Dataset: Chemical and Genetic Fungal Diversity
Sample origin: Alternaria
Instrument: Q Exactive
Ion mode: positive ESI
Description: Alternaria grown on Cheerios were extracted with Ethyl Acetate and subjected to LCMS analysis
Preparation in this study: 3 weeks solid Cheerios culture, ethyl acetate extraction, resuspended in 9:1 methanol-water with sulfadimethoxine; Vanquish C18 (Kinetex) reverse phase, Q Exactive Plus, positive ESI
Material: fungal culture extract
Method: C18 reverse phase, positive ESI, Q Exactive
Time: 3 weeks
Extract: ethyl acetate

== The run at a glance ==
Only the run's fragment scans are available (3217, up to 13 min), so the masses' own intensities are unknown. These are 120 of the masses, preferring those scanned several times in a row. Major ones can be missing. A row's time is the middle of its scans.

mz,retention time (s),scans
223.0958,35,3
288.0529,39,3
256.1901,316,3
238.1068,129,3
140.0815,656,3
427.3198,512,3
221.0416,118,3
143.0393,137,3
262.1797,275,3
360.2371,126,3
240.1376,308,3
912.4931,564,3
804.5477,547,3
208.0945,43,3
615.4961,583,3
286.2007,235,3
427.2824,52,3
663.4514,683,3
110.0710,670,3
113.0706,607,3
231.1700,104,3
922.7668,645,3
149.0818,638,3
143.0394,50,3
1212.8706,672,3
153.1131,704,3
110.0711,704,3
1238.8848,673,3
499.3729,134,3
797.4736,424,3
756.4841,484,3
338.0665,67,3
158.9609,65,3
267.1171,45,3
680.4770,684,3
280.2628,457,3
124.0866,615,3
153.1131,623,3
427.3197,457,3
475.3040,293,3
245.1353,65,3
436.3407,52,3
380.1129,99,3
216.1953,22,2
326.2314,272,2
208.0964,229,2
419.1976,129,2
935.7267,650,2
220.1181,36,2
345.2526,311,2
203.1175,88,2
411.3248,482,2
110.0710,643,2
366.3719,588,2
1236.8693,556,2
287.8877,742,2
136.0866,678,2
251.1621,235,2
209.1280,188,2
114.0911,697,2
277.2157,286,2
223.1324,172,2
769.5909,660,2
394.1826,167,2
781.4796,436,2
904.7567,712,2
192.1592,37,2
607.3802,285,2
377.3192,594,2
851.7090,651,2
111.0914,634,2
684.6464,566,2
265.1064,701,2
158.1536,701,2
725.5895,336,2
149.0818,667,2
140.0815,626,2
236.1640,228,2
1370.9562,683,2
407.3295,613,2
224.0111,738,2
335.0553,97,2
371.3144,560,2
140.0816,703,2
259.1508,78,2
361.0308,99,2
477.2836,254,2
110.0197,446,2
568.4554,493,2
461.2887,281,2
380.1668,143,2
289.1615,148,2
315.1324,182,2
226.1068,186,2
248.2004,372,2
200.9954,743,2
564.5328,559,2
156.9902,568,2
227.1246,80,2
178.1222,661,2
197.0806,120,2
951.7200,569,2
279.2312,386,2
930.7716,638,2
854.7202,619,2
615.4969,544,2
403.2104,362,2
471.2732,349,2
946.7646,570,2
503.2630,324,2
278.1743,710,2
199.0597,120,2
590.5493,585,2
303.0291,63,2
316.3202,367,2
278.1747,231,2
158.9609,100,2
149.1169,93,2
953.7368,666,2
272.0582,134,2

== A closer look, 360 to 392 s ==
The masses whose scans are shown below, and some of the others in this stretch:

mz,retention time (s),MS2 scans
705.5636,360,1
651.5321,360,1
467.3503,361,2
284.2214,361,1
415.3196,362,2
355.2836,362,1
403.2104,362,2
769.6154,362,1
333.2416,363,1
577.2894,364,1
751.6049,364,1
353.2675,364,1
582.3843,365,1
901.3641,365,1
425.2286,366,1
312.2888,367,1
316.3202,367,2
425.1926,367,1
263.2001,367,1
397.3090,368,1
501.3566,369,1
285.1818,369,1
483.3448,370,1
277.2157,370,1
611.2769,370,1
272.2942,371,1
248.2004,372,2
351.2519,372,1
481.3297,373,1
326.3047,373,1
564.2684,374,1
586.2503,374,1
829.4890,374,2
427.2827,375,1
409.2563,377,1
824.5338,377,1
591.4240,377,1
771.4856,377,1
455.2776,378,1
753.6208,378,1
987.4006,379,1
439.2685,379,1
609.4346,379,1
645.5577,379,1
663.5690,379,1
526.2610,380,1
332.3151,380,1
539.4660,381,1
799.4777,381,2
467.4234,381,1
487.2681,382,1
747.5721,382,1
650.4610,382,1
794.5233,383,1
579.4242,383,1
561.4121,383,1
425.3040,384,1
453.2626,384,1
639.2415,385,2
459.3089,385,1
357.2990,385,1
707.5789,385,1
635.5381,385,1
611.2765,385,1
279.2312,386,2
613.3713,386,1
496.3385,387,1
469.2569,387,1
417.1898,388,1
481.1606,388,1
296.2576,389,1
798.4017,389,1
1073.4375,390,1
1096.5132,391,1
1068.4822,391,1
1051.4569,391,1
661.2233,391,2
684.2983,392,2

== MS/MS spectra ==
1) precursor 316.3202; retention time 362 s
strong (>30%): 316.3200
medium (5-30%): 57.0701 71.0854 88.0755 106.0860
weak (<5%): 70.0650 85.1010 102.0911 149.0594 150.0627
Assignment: Ion formula C19H42NO2+; adduct and structure open.
Fragment ions:
- 57.0701 C4H9+
- 71.0854 C5H11+
- 85.1010 C6H13+
- 316.3200 C19H42NO2+ precursor

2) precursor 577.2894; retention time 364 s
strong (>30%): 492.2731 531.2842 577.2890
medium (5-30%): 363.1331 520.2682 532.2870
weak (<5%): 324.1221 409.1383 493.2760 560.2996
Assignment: Tentative composition C33H41N2O7+.
Fragment ions:
- 324.1221 C19H18NO4+
- 363.1331 C21H19N2O4+
- 409.1383 C22H21N2O6+
- 492.2731 C30H38NO5+ (C3H3NO2 lost)
- 520.2682 C31H38NO6+ (C2H3NO lost)
- 531.2842 C32H39N2O5+ (CH2O2 lost)
- 577.2890 C33H41N2O7+ precursor

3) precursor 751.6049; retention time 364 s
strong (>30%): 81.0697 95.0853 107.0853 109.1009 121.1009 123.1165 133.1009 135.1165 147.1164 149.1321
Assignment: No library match. Tentative formulas, best first: C45H83O8+ 0.55. If right, neutral C45H82O8, [M+H]+. Under C45H83O8+: assigned ions: 149.1321 C11H17+, 147.1164 C11H15+, 135.1165 C10H15+, 133.1009 C10H13+, 123.1165 C9H15+, 109.1009 C8H13+, 107.0853 C8H11+, 95.0853 C7H11+, 81.0697 C6H9+.

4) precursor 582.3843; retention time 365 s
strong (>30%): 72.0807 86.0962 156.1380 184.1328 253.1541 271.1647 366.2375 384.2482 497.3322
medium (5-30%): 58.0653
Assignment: C29H52N5O7+ fits the precursor's mass; [M+H]+ of C29H51N5O7. Structure not assigned.
Fragment ions:
- 58.0653 C3H8N+
- 72.0807 C4H10N+
- 86.0962 C5H12N+
- 156.1380 C9H18NO+
- 184.1328 C10H18NO2+
- 253.1541 C13H21N2O3+
- 271.1647 C13H23N2O4+
- 366.2375 C19H32N3O4+
- 384.2482 C19H34N3O5+
- 497.3322 C25H45N4O6+ (C4H7NO lost)

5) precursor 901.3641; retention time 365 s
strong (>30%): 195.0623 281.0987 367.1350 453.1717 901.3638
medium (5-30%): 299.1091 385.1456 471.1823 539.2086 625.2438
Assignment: Likely CC(O)CC(=O)OC(C)CC(=O)OC(C)CC(=O)OC(C)CC(=O)OC(C)CC(=O)OC(C)CC(=O)OC(C)CC(=O)OC(C)CC(=O)OC(C)CC(=O)OC(C)CC(=O)O (C40H62O21, [M+Na]+). Likely class: Carboxylic acids and derivatives.
Possible structures for C40H62O21 [M+Na]+ (probability):
- CC(O)CC(=O)OC(C)CC(=O)OC(C)CC(=O)OC(C)CC(=O)OC(C)CC(=O)OC(C)CC(=O)OC(C)CC(=O)OC(C)CC(=O)OC(C)CC(=O)OC(C)CC(=O)O: 77%
- not listed: 23%
Fragment ions:
- 195.0623 C8H12NaO4+
- 281.0987 C12H18NaO6+
- 299.1091 C12H20NaO7+
- 367.1350 C16H24NaO8+
- 385.1456 C16H26NaO9+
- 453.1717 C20H30NaO10+
- 471.1823 C20H32NaO11+
- 539.2086 C24H36NaO12+
- 625.2438 C28H42NaO14+
- 901.3638 C40H62NaO21+ precursor

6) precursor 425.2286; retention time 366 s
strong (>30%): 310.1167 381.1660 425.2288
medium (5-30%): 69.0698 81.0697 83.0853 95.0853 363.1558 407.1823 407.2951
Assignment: C24H34NaO5+; most likely C24H34O5 as [M+Na]+. No structure assigned.
Fragment ions:
- 69.0698 C5H9+
- 81.0697 C6H9+
- 83.0853 C6H11+
- 95.0853 C7H11+
- 310.1167 C17H19NaO4+•
- 381.1660 C21H26NaO5+ (C3H8 lost)
- 425.2288 C24H34NaO5+ precursor

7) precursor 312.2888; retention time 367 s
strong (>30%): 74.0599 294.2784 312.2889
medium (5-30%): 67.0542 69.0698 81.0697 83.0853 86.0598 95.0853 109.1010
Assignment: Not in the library, but it fragments like SPB 17:1;O2 offset by +26.0157 = +C2H2. That gives C19H37NO2 ([M+H]+). The link is tentative.
Fragment ions:
- 67.0542 C5H7+
- 69.0698 C5H9+
- 74.0599 C3H8NO+
- 81.0697 C6H9+
- 83.0853 C6H11+
- 86.0598 C4H8NO+
- 95.0853 C7H11+
- 109.1010 C8H13+
- 294.2784 C19H36NO+ (H2O lost)
- 312.2889 C19H38NO2+ precursor

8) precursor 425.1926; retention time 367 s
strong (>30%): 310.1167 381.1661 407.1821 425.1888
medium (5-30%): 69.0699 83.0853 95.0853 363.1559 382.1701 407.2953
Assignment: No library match. Tentative formulas, best first: C23H30NaO6+ 0.77. If right, neutral C23H30O6, [M+Na]+. Under C23H30NaO6+: fragments: 407.1821 C23H28NaO5+, 381.1661 C21H26NaO5+, 363.1559 C21H24NaO4+, 95.0853 C7H11+, 83.0853 C6H11+, 69.0699 C5H9+. Mass differences fit H2O to 407.1821.

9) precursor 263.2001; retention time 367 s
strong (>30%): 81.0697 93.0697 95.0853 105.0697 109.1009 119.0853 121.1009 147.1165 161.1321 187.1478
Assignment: Ion formula C17H27O2+; adduct and structure open.
Fragment ions:
- 81.0697 C6H9+
- 93.0697 C7H9+
- 95.0853 C7H11+
- 105.0697 C8H9+
- 109.1009 C8H13+
- 119.0853 C9H11+
- 147.1165 C11H15+
- 161.1321 C12H17+
- 187.1478 C14H19+ (C3H8O2 lost)

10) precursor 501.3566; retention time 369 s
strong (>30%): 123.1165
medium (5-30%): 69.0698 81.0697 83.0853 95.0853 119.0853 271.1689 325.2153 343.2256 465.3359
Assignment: Ion formula C31H49O5+; adduct and structure open.
Fragment ions:
- 69.0698 C5H9+
- 81.0697 C6H9+
- 83.0853 C6H11+
- 95.0853 C7H11+
- 119.0853 C9H11+
- 123.1165 C9H15+
- 271.1689 C18H23O2+
- 325.2153 C22H29O2+
- 343.2256 C22H31O3+
- 465.3359 C31H45O3+ (2 H2O lost)

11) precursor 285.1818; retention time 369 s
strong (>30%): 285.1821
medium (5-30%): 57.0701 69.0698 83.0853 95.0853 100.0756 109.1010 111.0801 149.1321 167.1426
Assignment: Ion formula C17H26NaO2+; adduct and structure open. This ion alone may not settle the call.
Fragment ions:
- 57.0701 C4H9+
- 69.0698 C5H9+
- 83.0853 C6H11+
- 95.0853 C7H11+
- 109.1010 C8H13+
- 111.0801 C7H11O+
- 149.1321 C11H17+
- 167.1426 C11H19O+
- 285.1821 C17H26NaO2+ precursor

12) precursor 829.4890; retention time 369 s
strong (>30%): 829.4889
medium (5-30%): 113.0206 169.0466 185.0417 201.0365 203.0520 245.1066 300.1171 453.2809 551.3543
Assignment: Tentatively CCC(C)CC(C)CC(C)C(OC1OC(CO)C(O)C(O)C1O)C(C)C=C(C)C(O)C(C)C=C(C)C(O)C(C)C=C(C)C(=O)OC(CO)C(O)C(O)C(O)CO or a related isomer (C41H74O15, [M+Na]+). Likely class: Prenol lipids.
Fragment ions:
- 113.0206 C3H6NaO3+
- 169.0466 C6H10NaO4+
- 185.0417 C6H10NaO5+
- 201.0365 C6H10NaO6+
- 203.0520 C6H12NaO6+
- 453.2809 C23H42NaO7+
- 551.3543 C29H52NaO8+
- 829.4889 C41H74NaO15+ precursor

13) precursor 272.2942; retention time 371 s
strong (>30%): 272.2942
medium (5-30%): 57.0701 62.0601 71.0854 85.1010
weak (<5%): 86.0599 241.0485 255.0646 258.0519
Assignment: C17H38NO+; most likely C17H37NO as [M+H]+. No structure assigned.
Possible structures for C17H37NO [M+H]+ (probability):
- CCCCCCCCCCCCCC(C)NCCO (in silico): 12%
- 2-pentadecoxyethanamine, CCCCCCCCCCCCCCCOCCN: 10%
- not listed: 78%
Fragment ions:
- 57.0701 C4H9+
- 62.0601 C2H8NO+
- 71.0854 C5H11+
- 85.1010 C6H13+
- 272.2942 C17H38NO+ precursor

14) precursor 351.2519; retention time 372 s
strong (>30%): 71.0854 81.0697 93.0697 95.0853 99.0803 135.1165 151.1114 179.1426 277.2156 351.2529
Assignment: Ion formula C21H35O4+; adduct and structure open.
Fragment ions:
- 71.0854 C5H11+
- 81.0697 C6H9+
- 93.0697 C7H9+
- 95.0853 C7H11+
- 99.0803 C6H11O+
- 135.1165 C10H15+
- 151.1114 C10H15O+
- 179.1426 C12H19O+
- 277.2156 C18H29O2+ (C3H6O2 lost)
- 351.2529 C21H35O4+ precursor

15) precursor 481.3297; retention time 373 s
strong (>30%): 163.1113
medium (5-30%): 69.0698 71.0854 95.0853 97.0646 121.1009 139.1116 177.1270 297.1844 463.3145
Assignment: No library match. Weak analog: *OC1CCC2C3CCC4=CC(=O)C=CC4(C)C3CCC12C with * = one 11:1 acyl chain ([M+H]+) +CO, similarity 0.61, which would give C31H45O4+. Tentative formulas, best first: C31H45O4+ 0.81. If right, neutral C31H44O4, [M+H]+. Under C31H45O4+: fragments: 297.1844 C20H25O2+, 177.1270 C12H17O+, 163.1113 C11H15O+, 139.1116 C9H15O+, 97.0646 C6H9O+, 95.0853 C7H11+, 71.0854 C5H11+, 69.0698 C5H9+.

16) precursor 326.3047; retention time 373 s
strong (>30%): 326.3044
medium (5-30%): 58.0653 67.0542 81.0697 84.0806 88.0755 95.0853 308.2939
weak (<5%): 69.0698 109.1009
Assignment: C20H40NO2+; most likely C20H39NO2 as [M+H]+. No structure assigned.
Fragment ions:
- 58.0653 C3H8N+
- 67.0542 C5H7+
- 69.0698 C5H9+
- 81.0697 C6H9+
- 84.0806 C5H10N+
- 88.0755 C4H10NO+
- 95.0853 C7H11+
- 109.1009 C8H13+
- 308.2939 C20H38NO+ (H2O lost)
- 326.3044 C20H40NO2+ precursor

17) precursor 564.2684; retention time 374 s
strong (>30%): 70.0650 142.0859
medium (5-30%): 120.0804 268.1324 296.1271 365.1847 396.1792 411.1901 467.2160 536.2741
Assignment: C31H38N3O7+; most likely C31H37N3O7 as [M+H]+. No structure assigned. Likely class: Peptidomimetics.
Possible structures for C31H37N3O7 [M+H]+ (probability):
- CC1NC(=O)C(C(C)C)OC(=O)C(Cc2ccccc2)NC(=O)C(Cc2ccccc2)OC(=O)C2CCCN2C1=O (in silico): 18%
- not listed: 82%
Fragment ions:
- 70.0650 C4H8N+
- 120.0804 C8H10N+
- 142.0859 C7H12NO2+
- 268.1324 C17H18NO2+
- 296.1271 C18H18NO3+
- 365.1847 C22H25N2O3+
- 396.1792 C23H26NO5+
- 411.1901 C23H27N2O5+
- 467.2160 C26H31N2O6+ (C5H7NO lost)
- 536.2741 C30H38N3O6+ (CO lost)

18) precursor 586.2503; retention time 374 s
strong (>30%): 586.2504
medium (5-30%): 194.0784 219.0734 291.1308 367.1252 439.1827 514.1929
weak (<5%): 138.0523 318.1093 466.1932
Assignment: Appears at about the same time as scan 17, and together they fit one molecule, C31H37N3O7, as [M+H]+ there and [M+Na]+ here. The ion is then C31H37N3NaO7+.
Possible structures for C31H37N3O7 [M+Na]+ (probability):
- CC1NC(=O)C(C(C)C)OC(=O)C(Cc2ccccc2)NC(=O)C(Cc2ccccc2)OC(=O)C2CCCN2C1=O (in silico): 14%
- not listed: 86%
Fragment ions:
- 138.0523 C5H9NNaO2+
- 194.0784 C8H13NNaO3+
- 219.0734 C9H12N2NaO3+
- 291.1308 C13H20N2NaO4+
- 318.1093 C18H17NNaO3+
- 367.1252 C18H20N2NaO5+
- 439.1827 C22H28N2NaO6+
- 466.1932 C23H29N3NaO6+
- 514.1929 C27H29N3NaO6+ (C4H8O lost)
- 586.2504 C31H37N3NaO7+ precursor

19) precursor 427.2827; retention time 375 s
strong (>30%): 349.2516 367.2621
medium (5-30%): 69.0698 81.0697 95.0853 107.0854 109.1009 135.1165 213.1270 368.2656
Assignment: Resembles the [M+H]+ spectrum of 1-Naphthalenepentanoic acid, decahydro-5-(methoxycarbonyl)-beta,5,8a-trimethyl-2-methylene- (C=C1CCC2C(C)(C(=O)OC)CCCC2(C)C1CCC(C)CC(=O)O, m/z 351.2530); the precursor differs by +C6H4. Formula C27H38O4, [M+H]+. The formula is firmer than the structure.
Fragment ions:
- 81.0697 C6H9+
- 95.0853 C7H11+
- 107.0854 C8H11+
- 109.1009 C8H13+
- 135.1165 C10H15+
- 349.2516 C25H33O+ (C2H6O3 lost)
- 367.2621 C25H35O2+ (C2H4O2 lost)

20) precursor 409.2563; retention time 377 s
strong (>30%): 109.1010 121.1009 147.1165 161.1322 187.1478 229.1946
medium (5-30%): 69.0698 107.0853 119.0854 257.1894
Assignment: C23H37O6+; most likely C23H36O6 as [M+H]+. No structure assigned.
Fragment ions:
- 69.0698 C5H9+
- 107.0853 C8H11+
- 109.1010 C8H13+
- 119.0854 C9H11+
- 147.1165 C11H15+
- 161.1322 C12H17+
- 187.1478 C14H19+
- 229.1946 C17H25+
- 257.1894 C18H25O+

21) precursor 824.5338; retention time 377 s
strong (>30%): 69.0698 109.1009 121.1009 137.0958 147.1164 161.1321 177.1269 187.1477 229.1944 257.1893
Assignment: Elutes with scan 12, and together they fit one molecule, C41H74O15, as [M+Na]+ there and [M+NH4]+ here. From this scan alone: Tentatively CCC(C)CC(C)CC(C)C(OC1OC(CO)C(O)C(O)C1O)C(C)C=C(C)C(O)C(C)C=C(C)C(O)C(C)C=C(C)C(=O)OCC(O)C(O)C(O)C(O)CO or a related isomer (C41H74O15, [M+NH4]+). Likely class: Prenol lipids.
Fragment ions:
- 69.0698 C5H9+
- 109.1009 C8H13+
- 137.0958 C9H13O+
- 147.1164 C11H15+
- 161.1321 C12H17+
- 177.1269 C12H17O+
- 187.1477 C14H19+
- 229.1944 C17H25+
- 257.1893 C18H25O+

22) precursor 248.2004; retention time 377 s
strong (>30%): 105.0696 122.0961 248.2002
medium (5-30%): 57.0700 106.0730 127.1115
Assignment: Tentatively N-(2-phenylethyl)octanamide, CCCCCCCC(=O)NCCc1ccccc1 (C16H25NO, [M+H]+). Likely class: Fatty Acyls.
Possible structures for C16H25NO [M+H]+ (probability):
- N-(2-phenylethyl)octanamide, CCCCCCCC(=O)NCCc1ccccc1: 57%
- not listed: 43%
Fragment ions:
- 57.0700 C4H9+
- 105.0696 C8H9+
- 122.0961 C8H12N+
- 127.1115 C8H15O+
- 248.2002 C16H26NO+ precursor

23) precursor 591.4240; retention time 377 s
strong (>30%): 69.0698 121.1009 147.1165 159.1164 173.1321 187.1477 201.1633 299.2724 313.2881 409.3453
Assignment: Ion formula C35H59O7+; adduct and structure open. Likely class: Steroids and steroid derivatives.
Fragment ions:
- 69.0698 C5H9+
- 147.1165 C11H15+
- 159.1164 C12H15+
- 173.1321 C13H17+
- 187.1477 C14H19+
- 201.1633 C15H21+
- 299.2724 C22H35+
- 313.2881 C23H37+
- 409.3453 C29H45O+

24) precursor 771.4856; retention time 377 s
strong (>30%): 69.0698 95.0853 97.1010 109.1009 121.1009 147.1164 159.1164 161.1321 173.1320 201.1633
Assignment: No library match. No confident formula. Small ions: 173.1320 C13H17+, 161.1321 C12H17+, 159.1164 C12H15+, 147.1164 C11H15+, 109.1009 C8H13+, 97.1010 C7H13+, 95.0853 C7H11+, 69.0698 C5H9+.

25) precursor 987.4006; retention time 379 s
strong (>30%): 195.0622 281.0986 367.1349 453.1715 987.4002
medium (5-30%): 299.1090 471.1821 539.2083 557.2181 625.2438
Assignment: C44H68NaO23+; most likely C44H68O23 as [M+Na]+. No structure assigned. Likely class: Carboxylic acids and derivatives.
Possible structures for C44H68O23 [M+Na]+ (probability):
- CC(O)CC(=O)OC(C)CC(=O)OC(C)CC(=O)OC(C)CC(=O)OC(C)CC(=O)OC(C)CC(=O)OC(C)CC(=O)OC(C)CC(=O)OC(C)CC(=O)OC(C)CC(=O)OC(C)CC(=O)O (in silico): 22%
- not listed: 78%
Fragment ions:
- 195.0622 C8H12NaO4+
- 281.0986 C12H18NaO6+
- 299.1090 C12H20NaO7+
- 367.1349 C16H24NaO8+
- 453.1715 C20H30NaO10+
- 471.1821 C20H32NaO11+
- 557.2181 C24H38NaO13+
- 625.2438 C28H42NaO14+
- 987.4002 C44H68NaO23+ precursor

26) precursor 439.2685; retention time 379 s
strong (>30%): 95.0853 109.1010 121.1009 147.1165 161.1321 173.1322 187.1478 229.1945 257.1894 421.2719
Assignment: C24H39O7+; most likely C24H38O7 as [M+H]+. No structure assigned.
Fragment ions:
- 95.0853 C7H11+
- 109.1010 C8H13+
- 147.1165 C11H15+
- 161.1321 C12H17+
- 173.1322 C13H17+
- 187.1478 C14H19+
- 229.1945 C17H25+
- 257.1894 C18H25O+

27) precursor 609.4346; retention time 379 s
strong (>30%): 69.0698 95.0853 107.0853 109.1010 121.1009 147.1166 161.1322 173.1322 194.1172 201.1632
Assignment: Tentative composition C35H61O8+. This ion alone may not settle the call.
Fragment ions:
- 69.0698 C5H9+
- 95.0853 C7H11+
- 107.0853 C8H11+
- 109.1010 C8H13+
- 147.1166 C11H15+
- 161.1322 C12H17+
- 173.1322 C13H17+
- 201.1632 C15H21+

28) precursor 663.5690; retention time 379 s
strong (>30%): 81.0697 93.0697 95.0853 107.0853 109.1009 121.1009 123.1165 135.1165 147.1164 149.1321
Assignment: Tentative composition C45H75O3+.
Fragment ions:
- 81.0697 C6H9+
- 93.0697 C7H9+
- 95.0853 C7H11+
- 107.0853 C8H11+
- 109.1009 C8H13+
- 123.1165 C9H15+
- 135.1165 C10H15+
- 147.1164 C11H15+
- 149.1321 C11H17+

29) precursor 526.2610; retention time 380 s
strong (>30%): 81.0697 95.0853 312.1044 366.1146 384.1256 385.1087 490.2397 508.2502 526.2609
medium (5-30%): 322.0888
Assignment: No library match. Tentative formulas, best first: C24H41NNaO10+ 0.59; C30H40NO5S+ 0.40. If right, neutral C24H41NO10, [M+Na]+. Under C24H41NNaO10+: assigned product ions: 508.2502 C24H39NNaO9+, 385.1087 C15H22NaO10+, 384.1256 C15H23NNaO9+, 366.1146 C15H21NNaO8+, 322.0888 C13H17NNaO7+, 312.1044 C12H19NNaO7+, 95.0853 C7H11+, 81.0697 C6H9+. Mass differences fit H2O to 508.2502, 2 H2O to 490.2397.

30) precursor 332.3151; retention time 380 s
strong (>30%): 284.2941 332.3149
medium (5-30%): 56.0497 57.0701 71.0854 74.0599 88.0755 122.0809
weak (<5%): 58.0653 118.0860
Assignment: Tentative composition C19H42NO3+.
Fragment ions:
- 56.0497 C3H6N+
- 57.0701 C4H9+
- 58.0653 C3H8N+
- 71.0854 C5H11+
- 74.0599 C3H8NO+
- 88.0755 C4H10NO+
- 118.0860 C5H12NO2+
- 122.0809 C4H12NO3+
- 284.2941 C18H38NO+ (CH4O2 lost)
- 332.3149 C19H42NO3+ precursor

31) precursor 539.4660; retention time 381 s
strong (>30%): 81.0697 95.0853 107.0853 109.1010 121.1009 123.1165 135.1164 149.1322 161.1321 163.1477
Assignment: Tentative composition C33H63O5+. This ion alone may not settle the call.
Fragment ions:
- 81.0697 C6H9+
- 95.0853 C7H11+
- 107.0853 C8H11+
- 109.1010 C8H13+
- 123.1165 C9H15+
- 135.1164 C10H15+
- 149.1322 C11H17+
- 161.1321 C12H17+
- 163.1477 C12H19+

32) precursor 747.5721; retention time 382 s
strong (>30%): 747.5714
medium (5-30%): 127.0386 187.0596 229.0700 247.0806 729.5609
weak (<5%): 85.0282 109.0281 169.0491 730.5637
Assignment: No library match. Tentative formulas, best first: C43H80NaO8+ 0.49. Mass differences fit H2O to 729.5609. Small ions: 169.0491 C8H9O4+, 127.0386 C6H7O3+, 109.0281 C6H5O2+, 85.0282 C4H5O2+.

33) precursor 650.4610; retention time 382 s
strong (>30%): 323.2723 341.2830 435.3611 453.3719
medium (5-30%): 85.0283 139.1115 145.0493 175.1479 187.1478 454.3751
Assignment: C37H64NO8+; most likely C37H60O8 as [M+NH4]+. No structure assigned.
Fragment ions:
- 85.0283 C4H5O2+
- 139.1115 C9H15O+
- 145.0493 C6H9O4+
- 175.1479 C13H19+
- 187.1478 C14H19+
- 323.2723 C24H35+
- 341.2830 C24H37O+
- 453.3719 C31H49O2+

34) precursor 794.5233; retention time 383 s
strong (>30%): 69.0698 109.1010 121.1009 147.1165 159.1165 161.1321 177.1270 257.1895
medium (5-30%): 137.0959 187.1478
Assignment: Tentatively Roselipin 1B, CCC(C)CC(C)CC(C)C(OC1OC(CO)C(O)C(O)C1O)C(C)C=C(C)C(O)C(C)C=C(C)C(O)C(C)C=C(C)C(=O)OCC(O)C(O)C(O)CO or a related isomer (C40H72O14, [M+NH4]+). Likely class: Prenol lipids.
Possible structures for C40H72O14 [M+NH4]+ (probability):
- Roselipin 1B, CCC(C)CC(C)CC(C)C(OC1OC(CO)C(O)C(O)C1O)C(C)C=C(C)C(O)C(C)C=C(C)C(O)C(C)C=C(C)C(=O)OCC(O)C(O)C(O)CO: 35%
- CCC(C)CC(C)CC(C)C(OC1OC(CO)C(O)C(O)C1O)C(C)C=C(C)CC(C)(O)C=C(C)C(O)C(C)C=C(C)C(=O)OCC(O)C(O)C(O)CO: 4%
- not listed: 61%
Fragment ions:
- 69.0698 C5H9+
- 109.1010 C8H13+
- 137.0959 C9H13O+
- 147.1165 C11H15+
- 159.1165 C12H15+
- 161.1321 C12H17+
- 177.1270 C12H17O+
- 187.1478 C14H19+
- 257.1895 C18H25O+

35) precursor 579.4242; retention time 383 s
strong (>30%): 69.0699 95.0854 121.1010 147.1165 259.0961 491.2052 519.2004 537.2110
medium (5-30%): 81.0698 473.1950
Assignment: C34H59O7+; most likely C34H58O7 as [M+H]+. No structure assigned.
Fragment ions:
- 69.0699 C5H9+
- 81.0698 C6H9+
- 95.0854 C7H11+
- 147.1165 C11H15+
- 259.0961 C15H15O4+

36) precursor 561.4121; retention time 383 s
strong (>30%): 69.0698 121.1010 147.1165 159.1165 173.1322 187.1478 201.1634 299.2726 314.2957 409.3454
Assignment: C34H57O6+; most likely C34H56O6 as [M+H]+. No structure assigned.
Fragment ions:
- 69.0698 C5H9+
- 147.1165 C11H15+
- 159.1165 C12H15+
- 173.1322 C13H17+
- 187.1478 C14H19+
- 201.1634 C15H21+
- 299.2726 C22H35+
- 314.2957 C23H38+•
- 409.3454 C29H45O+

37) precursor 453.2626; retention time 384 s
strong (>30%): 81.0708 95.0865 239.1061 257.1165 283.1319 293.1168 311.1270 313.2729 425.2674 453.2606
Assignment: Tentative composition C28H37O5+.
Fragment ions:
- 239.1061 C16H15O2+
- 257.1165 C16H17O3+
- 283.1319 C18H19O3+
- 293.1168 C19H17O3+
- 311.1270 C19H19O4+
- 425.2674 C27H37O4+ (CO lost)
- 453.2606 C28H37O5+ precursor

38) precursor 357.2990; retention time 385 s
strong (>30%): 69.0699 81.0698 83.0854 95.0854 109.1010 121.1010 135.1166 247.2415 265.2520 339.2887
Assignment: Ion formula C21H41O4+; adduct and structure open. Likely class: Glycerolipids.
Fragment ions:
- 69.0699 C5H9+
- 81.0698 C6H9+
- 83.0854 C6H11+
- 95.0854 C7H11+
- 109.1010 C8H13+
- 135.1166 C10H15+
- 247.2415 C18H31+
- 265.2520 C18H33O+ (C3H8O3 lost)
- 339.2887 C21H39O3+ (H2O lost)

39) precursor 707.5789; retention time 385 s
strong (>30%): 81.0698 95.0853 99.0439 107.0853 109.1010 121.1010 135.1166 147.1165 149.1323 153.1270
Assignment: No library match. Tentative formulas, best first: C43H79O7+ 0.57. If right, neutral C43H78O7, [M+H]+. Under C43H79O7+: fragments: 153.1270 C10H17O+, 149.1323 C11H17+, 147.1165 C11H15+, 135.1166 C10H15+, 109.1010 C8H13+, 107.0853 C8H11+, 99.0439 C5H7O2+, 95.0853 C7H11+, 81.0698 C6H9+.

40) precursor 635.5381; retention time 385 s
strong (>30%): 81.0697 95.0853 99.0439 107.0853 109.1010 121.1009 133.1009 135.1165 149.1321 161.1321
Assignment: Best formula C43H70O3 as [M+H]+; not identified further.
Fragment ions:
- 81.0697 C6H9+
- 95.0853 C7H11+
- 99.0439 C5H7O2+
- 107.0853 C8H11+
- 109.1010 C8H13+
- 133.1009 C10H13+
- 135.1165 C10H15+
- 149.1321 C11H17+
- 161.1321 C12H17+

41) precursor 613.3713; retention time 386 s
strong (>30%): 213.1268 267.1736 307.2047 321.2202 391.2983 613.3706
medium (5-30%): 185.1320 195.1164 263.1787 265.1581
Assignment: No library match. Tentative formulas, best first: C36H53O8+ 0.76. If right, neutral C36H52O8, [M+H]+. Under C36H53O8+: assigned product ions: 391.2983 C28H39O+, 321.2202 C23H29O+, 307.2047 C22H27O+, 267.1736 C19H23O+, 265.1581 C19H21O+, 263.1787 C20H23+, 213.1268 C15H17O+, 195.1164 C15H15+, 185.1320 C14H17+.

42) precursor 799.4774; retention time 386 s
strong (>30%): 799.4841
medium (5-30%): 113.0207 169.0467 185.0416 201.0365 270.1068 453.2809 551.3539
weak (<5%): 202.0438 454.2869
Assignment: Elutes with scan 34, and together they fit one molecule, C40H72O14, as [M+NH4]+ there and [M+Na]+ here. So this ion is probably C40H72NaO14+.
Possible structures for C40H72O14 [M+Na]+ (probability):
- Roselipin 1B, CCC(C)CC(C)CC(C)C(OC1OC(CO)C(O)C(O)C1O)C(C)C=C(C)C(O)C(C)C=C(C)C(O)C(C)C=C(C)C(=O)OCC(O)C(O)C(O)CO: 27%
- CCC(C)CC(C)CC(C)C(OC1OC(CO)C(O)C(O)C1O)C(C)C=C(C)CC(C)(O)C=C(C)C(O)C(C)C=C(C)C(=O)OCC(O)C(O)C(O)CO: 3%
- not listed: 70%
Fragment ions:
- 113.0207 C3H6NaO3+
- 169.0467 C6H10NaO4+
- 185.0416 C6H10NaO5+
- 201.0365 C6H10NaO6+
- 453.2809 C23H42NaO7+
- 551.3539 C29H52NaO8+
- 799.4841 C40H72NaO14+ precursor

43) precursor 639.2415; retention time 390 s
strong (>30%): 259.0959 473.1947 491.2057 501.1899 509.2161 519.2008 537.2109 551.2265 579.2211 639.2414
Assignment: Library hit: O=C(C)OC1(C)C(=O)C2=COC3(C=C2C(=C2C(=O)C(C)(OC(C)=O)C(=O)C4=COC5(CCCC(C)O5)CC42)C1=O)CCCC(C)O3; C34H38O12; [M+H]+.
Fragment ions:
- 259.0959 C15H15O4+
- 473.1947 C29H29O6+
- 491.2057 C29H31O7+
- 501.1899 C30H29O7+
- 509.2161 C29H33O8+
- 519.2008 C30H31O8+
- 537.2109 C30H33O9+
- 551.2265 C31H35O9+ (C3H4O3 lost)
- 579.2211 C32H35O10+ (C2H4O2 lost)
- 639.2414 C34H39O12+ precursor

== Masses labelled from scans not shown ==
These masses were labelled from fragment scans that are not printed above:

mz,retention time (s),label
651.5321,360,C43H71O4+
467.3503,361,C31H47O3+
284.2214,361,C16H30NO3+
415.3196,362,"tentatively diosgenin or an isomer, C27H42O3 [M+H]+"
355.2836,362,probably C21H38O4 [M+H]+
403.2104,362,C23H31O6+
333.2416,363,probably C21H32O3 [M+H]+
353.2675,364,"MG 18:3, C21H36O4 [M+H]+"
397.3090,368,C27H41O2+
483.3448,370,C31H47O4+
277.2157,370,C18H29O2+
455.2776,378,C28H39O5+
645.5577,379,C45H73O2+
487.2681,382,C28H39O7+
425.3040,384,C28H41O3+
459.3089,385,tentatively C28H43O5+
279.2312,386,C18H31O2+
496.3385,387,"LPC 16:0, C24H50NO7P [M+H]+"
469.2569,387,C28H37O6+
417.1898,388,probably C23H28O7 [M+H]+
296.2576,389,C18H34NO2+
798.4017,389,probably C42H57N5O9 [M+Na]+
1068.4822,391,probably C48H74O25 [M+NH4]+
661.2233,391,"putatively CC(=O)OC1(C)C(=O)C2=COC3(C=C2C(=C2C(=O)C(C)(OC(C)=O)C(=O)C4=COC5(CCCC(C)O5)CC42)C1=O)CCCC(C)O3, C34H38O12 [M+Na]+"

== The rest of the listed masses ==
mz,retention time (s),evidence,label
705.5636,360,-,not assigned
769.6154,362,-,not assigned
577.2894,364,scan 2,tentatively C33H41N2O7+
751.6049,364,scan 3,not assigned
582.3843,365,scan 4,probably C29H51N5O7 [M+H]+
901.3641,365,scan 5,"likely CC(O)CC(=O)OC(C)CC(=O)OC(C)CC(=O)OC(C)CC(=O)OC(C)CC(=O)OC(C)CC(=O)OC(C)CC(=O)OC(C)CC(=O)OC(C)CC(=O)OC(C)CC(=O)O, C40H62O21 [M+Na]+"
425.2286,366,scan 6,probably C24H34O5 [M+Na]+
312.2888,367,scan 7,probably C19H37NO2 [M+H]+
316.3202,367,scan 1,C19H42NO2+
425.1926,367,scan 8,not assigned
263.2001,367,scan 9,C17H27O2+
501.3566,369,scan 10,C31H49O5+
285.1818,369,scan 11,probably C17H26NaO2+
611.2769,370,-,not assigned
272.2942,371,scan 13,probably C17H37NO [M+H]+
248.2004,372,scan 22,"tentatively N-(2-phenylethyl)octanamide, C16H25NO [M+H]+"
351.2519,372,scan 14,C21H35O4+
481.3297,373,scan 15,not assigned
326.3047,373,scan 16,probably C20H39NO2 [M+H]+
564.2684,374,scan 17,probably C31H37N3O7 [M+H]+
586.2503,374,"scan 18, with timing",probably [M+Na]+ of the molecule that gives 564.2684 (C31H37N3O7)
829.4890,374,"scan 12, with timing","tentatively CCC(C)CC(C)CC(C)C(OC1OC(CO)C(O)C(O)C1O)C(C)C=C(C)C(O)C(C)C=C(C)C(O)C(C)C=C(C)C(=O)OC(CO)C(O)C(O)C(O)CO or an isomer, C41H74O15 [M+Na]+, though it may just be [M+Na]+ of the molecule that gives 824.5338 (C41H74O15)"
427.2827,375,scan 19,probably C27H38O4 [M+H]+
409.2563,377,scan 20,probably C23H36O6 [M+H]+
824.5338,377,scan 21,"tentatively CCC(C)CC(C)CC(C)C(OC1OC(CO)C(O)C(O)C1O)C(C)C=C(C)C(O)C(C)C=C(C)C(O)C(C)C=C(C)C(=O)OCC(O)C(O)C(O)C(O)CO or an isomer, C41H74O15 [M+NH4]+"
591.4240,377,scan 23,C35H59O7+
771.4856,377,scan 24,not assigned
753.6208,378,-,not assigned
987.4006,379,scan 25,probably C44H68O23 [M+Na]+
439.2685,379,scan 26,probably C24H38O7 [M+H]+
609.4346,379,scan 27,tentatively C35H61O8+
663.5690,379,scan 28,tentatively C45H75O3+
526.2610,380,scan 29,not assigned
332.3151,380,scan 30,tentatively C19H42NO3+
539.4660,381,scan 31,tentatively C33H63O5+
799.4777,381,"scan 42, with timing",probably [M+Na]+ of the molecule that gives 794.5233 (tentatively Roselipin 1B or an isomer)
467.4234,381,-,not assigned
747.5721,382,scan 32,not assigned
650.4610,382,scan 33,probably C37H60O8 [M+NH4]+
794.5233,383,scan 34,"tentatively Roselipin 1B or an isomer, C40H72O14 [M+NH4]+"
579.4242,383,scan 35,probably C34H58O7 [M+H]+
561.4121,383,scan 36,probably C34H56O6 [M+H]+
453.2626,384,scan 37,tentatively C28H37O5+
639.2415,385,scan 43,"putatively CC(=O)OC1(C)C(=O)C2=COC3(C=C2C(=C2C(=O)C(C)(OC(C)=O)C(=O)C4=COC5(CCCC(C)O5)CC42)C1=O)CCCC(C)O3, C34H38O12 [M+H]+"
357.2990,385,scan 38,C21H41O4+
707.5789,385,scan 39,not assigned
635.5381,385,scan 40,probably C43H70O3 [M+H]+
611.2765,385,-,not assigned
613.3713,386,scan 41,not assigned
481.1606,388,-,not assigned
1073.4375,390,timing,probably [M+Na]+ of the molecule that gives 1068.4822 (C48H74O25)
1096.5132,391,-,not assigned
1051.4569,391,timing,probably [M+H]+ of the molecule that gives 1068.4822 (C48H74O25)
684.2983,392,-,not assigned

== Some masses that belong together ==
- At 374 s, 2 masses probably come from one molecule, C31H37N3O7: 564.2684 [M+H]+ and 586.2503 [M+Na]+.
- At 383 s, 2 masses probably come from one molecule, tentatively Roselipin 1B or an isomer (C40H72O14): 794.5233 [M+NH4]+ and 799.4777 [M+Na]+.
- At 391 s, 3 masses probably come from one molecule, C48H74O25: 1068.4822 [M+NH4]+, 1051.4569 [M+H]+ and 1073.4375 [M+Na]+.